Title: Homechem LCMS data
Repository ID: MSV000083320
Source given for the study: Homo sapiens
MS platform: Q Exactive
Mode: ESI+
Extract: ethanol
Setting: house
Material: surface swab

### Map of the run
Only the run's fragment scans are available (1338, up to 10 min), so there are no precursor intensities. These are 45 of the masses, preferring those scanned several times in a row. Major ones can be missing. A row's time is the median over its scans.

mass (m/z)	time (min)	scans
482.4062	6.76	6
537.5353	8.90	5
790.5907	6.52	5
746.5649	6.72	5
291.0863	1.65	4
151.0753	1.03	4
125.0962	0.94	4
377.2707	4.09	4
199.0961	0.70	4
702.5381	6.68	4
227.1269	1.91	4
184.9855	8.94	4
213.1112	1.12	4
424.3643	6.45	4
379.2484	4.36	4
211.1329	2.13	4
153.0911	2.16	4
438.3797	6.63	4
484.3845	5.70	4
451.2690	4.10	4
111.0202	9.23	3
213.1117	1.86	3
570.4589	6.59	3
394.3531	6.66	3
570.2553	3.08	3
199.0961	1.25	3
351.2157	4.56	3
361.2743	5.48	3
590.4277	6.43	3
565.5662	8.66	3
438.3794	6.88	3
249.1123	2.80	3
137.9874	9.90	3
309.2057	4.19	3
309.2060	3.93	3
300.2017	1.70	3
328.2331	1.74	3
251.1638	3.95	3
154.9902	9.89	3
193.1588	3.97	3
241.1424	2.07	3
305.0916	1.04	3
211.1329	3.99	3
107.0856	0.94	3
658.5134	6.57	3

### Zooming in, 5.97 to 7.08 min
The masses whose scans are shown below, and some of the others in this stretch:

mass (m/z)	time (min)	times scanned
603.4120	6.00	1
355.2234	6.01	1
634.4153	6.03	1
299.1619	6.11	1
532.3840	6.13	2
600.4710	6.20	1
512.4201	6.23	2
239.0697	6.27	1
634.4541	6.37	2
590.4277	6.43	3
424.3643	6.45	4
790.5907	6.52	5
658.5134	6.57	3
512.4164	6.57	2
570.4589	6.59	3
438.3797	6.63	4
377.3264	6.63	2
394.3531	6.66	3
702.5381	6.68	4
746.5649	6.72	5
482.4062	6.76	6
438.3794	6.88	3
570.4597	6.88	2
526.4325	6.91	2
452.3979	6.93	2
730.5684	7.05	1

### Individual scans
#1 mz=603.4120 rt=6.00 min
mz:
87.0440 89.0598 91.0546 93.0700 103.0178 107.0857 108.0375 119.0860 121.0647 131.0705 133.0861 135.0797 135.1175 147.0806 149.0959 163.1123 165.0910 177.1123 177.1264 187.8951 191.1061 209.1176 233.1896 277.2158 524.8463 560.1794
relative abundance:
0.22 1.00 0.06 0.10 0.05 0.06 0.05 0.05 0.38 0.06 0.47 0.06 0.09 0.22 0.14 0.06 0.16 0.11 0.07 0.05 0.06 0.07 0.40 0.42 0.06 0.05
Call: Fragments: 277.2158 C18H29O2+, 233.1896 C16H25O+, 133.0861 C6H13O3+, 121.0647 C8H9O+, 89.0598 C4H9O2+, 87.0440 C4H7O2+. Tentatively Igepal CA, CC(C)(C)CC(C)(C)c1ccc(OCCOCCOCCOCCOCCOCCOCCOCCOCCO)cc1 (C32H58O10, [M+H]+). (p = 0.55). Class: Benzene and substituted derivatives.
Possible structures for C32H58O10 [M+H]+ (probability): Igepal CA, CC(C)(C)CC(C)(C)c1ccc(OCCOCCOCCOCCOCCOCCOCCOCCOCCO)cc1: 55%; other: 45%

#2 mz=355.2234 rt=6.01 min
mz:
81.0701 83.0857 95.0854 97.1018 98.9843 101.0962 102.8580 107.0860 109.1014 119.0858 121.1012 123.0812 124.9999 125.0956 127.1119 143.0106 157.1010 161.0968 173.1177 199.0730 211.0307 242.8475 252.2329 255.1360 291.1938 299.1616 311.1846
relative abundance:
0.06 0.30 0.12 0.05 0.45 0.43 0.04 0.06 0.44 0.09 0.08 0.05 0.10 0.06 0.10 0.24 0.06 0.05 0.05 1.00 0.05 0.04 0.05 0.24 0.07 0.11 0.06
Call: Peaks explained: 199.0730 C6H16O5P+, 109.1014 C8H13+, 98.9843 H4O4P+. C16H36O6P+; most likely C16H35O6P as [M+H]+. No structure assigned. (p = 0.96). Class: Organic phosphoric acids and derivatives.
Possible structures for C16H35O6P [M+H]+ (probability): CCCCOCCOP(=O)(OCCCC)OCCOCCCC (in silico): 22%; other: 78%

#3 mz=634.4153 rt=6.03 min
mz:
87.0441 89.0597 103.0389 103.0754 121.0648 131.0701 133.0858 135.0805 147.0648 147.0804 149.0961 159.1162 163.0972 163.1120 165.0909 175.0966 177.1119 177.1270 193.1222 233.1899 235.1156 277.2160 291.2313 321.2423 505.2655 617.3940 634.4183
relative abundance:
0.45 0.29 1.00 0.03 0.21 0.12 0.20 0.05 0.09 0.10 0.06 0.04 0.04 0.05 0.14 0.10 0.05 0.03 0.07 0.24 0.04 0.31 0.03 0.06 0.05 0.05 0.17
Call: C32H60NO11+; most likely C32H56O11 as [M+NH4]+. No structure assigned. (p = 0.98). Class: Benzene and substituted derivatives.
Possible structures for C32H56O11 [M+NH4]+ (probability): CC(C)(C)CC(C)(C)c1ccc(OCCOCCOCCOCCOCCOCCOCCOCCOCC(=O)O)cc1 (in silico): 9%; CCCCCCCCc1ccccc1OCCOCCOCCOCCOCCOCCOCCOCCOCC(=O)O: 6%; CCCCCCCCc1ccc(OCCOCCOCCOCCOCCOCCOCCOCCOCC(=O)O)cc1: 3%; other: 82%

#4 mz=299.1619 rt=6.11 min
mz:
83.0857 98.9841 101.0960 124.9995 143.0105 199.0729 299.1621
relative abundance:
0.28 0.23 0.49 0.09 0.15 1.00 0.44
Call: Formula C12H27O6P, ion [M+H]+. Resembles Bis(2-butoxyethyl) hydrogen phosphate (CCCCOCCOP(=O)(O)OCCOCCCC) but not peak for peak; possibly an isomer.

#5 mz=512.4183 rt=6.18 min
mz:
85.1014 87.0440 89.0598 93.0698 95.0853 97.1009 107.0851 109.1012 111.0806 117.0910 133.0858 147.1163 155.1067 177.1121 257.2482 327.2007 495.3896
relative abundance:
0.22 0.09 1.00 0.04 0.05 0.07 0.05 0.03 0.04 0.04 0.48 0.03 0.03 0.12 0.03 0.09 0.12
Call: [M+NH4]+ of C26H54O8; a weak lead is Dodecylheptaglycol, CCCCCCCCCCCCOCCOCCOCCOCCOCCOCCOCCO or something close to it. (p = 0.69) Class: Organooxygen compounds.

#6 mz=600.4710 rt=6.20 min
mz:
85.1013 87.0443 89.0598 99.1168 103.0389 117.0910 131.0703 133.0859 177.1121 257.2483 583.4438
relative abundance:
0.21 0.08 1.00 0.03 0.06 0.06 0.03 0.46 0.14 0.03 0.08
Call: C30H66NO10+; most likely C30H62O10 as [M+NH4]+. No structure assigned. This scan alone may not settle the call. (p = 0.77).
Possible structures for C30H62O10 [M+NH4]+ (probability): CCCCCCCCCCOCC(C)OCC(C)OCCOCCOCCOCCOCCOCCOCCO: 37%; other: 63%

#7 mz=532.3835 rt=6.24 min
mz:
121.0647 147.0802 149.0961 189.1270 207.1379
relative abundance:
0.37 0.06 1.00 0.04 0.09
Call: Tentative composition C28H54NO8+.

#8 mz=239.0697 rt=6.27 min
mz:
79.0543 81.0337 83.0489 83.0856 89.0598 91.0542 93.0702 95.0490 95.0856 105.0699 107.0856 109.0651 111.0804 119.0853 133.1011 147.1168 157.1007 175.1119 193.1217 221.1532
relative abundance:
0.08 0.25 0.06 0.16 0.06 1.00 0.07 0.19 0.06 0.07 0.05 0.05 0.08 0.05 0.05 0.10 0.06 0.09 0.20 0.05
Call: Composition C15H11O3+; not identified further. (p = 0.99)

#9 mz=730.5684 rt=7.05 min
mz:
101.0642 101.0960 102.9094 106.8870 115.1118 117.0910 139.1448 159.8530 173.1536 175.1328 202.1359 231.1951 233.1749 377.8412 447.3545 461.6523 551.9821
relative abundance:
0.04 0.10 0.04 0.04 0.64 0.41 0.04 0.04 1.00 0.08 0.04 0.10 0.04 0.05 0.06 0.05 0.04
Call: C37H80NO12+; most likely C37H76O12 as [M+NH4]+. No structure assigned. (p = 0.90). Class: Organooxygen compounds.
Possible structures for C37H76O12 [M+NH4]+ (probability): CCCCOCC(C)OCC(C)OCC(C)OCC(C)OCC(C)OCC(C)OCC(C)OCC(C)OCC(C)OCC(C)OCC(C)O: 38%; CCCCOC(C)COC(C)COC(C)COC(C)COC(C)COC(C)COC(C)COC(C)COC(C)COC(C)COC(C)CO: 13%; CCCCOCCCOCCCOCCCOCCCOCCCOCCCOCCCOCCCOCCCOCCCOCCCO: 3%; other: 46%

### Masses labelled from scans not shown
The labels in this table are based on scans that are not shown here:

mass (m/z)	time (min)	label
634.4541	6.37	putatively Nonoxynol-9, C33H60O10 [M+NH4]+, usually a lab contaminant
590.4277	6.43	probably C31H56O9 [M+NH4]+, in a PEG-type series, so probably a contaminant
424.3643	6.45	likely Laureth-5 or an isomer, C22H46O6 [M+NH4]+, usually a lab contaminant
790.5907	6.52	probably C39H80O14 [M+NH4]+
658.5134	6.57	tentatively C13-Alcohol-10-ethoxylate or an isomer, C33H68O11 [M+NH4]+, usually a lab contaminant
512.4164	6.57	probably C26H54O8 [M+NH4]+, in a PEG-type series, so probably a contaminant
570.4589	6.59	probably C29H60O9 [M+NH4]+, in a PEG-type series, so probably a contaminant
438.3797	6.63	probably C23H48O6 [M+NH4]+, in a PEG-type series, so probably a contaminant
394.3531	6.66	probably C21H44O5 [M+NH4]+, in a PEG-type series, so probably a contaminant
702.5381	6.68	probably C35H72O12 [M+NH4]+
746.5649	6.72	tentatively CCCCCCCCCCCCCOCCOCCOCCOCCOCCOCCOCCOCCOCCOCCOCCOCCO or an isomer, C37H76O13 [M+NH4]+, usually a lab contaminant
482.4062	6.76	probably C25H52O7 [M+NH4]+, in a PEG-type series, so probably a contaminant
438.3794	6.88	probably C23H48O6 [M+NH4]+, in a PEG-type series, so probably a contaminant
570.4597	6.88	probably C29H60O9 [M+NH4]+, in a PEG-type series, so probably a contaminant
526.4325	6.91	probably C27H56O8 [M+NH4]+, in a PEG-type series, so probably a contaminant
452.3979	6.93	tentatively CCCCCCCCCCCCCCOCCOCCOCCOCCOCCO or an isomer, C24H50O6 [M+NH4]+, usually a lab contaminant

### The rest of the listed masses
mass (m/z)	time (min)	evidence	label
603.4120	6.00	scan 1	tentatively Igepal CA, C32H58O10 [M+H]+, usually a lab contaminant
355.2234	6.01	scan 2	probably C16H35O6P [M+H]+
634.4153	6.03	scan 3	probably C32H56O11 [M+NH4]+
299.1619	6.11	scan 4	tentatively Bis(2-butoxyethyl) hydrogen phosphate or an isomer, C12H27O6P [M+H]+, usually a lab contaminant
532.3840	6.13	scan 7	tentatively C28H54NO8+, in a PEG-type series, so probably a contaminant
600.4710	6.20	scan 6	probably C30H62O10 [M+NH4]+, in a PEG-type series, so probably a contaminant
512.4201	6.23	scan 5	tentatively Dodecylheptaglycol or an isomer, C26H54O8 [M+NH4]+, usually a lab contaminant
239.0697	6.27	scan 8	C15H11O3+
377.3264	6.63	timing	probably [M+H]+ of the molecule that gives 394.3531 (C21H44O5), in a PEG-type series, so probably a contaminant
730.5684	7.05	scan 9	probably C37H76O12 [M+NH4]+

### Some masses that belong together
- At 6.66 min, 2 masses probably come from one molecule, C21H44O5, in a PEG-type series, so probably a contaminant: 394.3531 [M+NH4]+ and 377.3264 [M+H]+.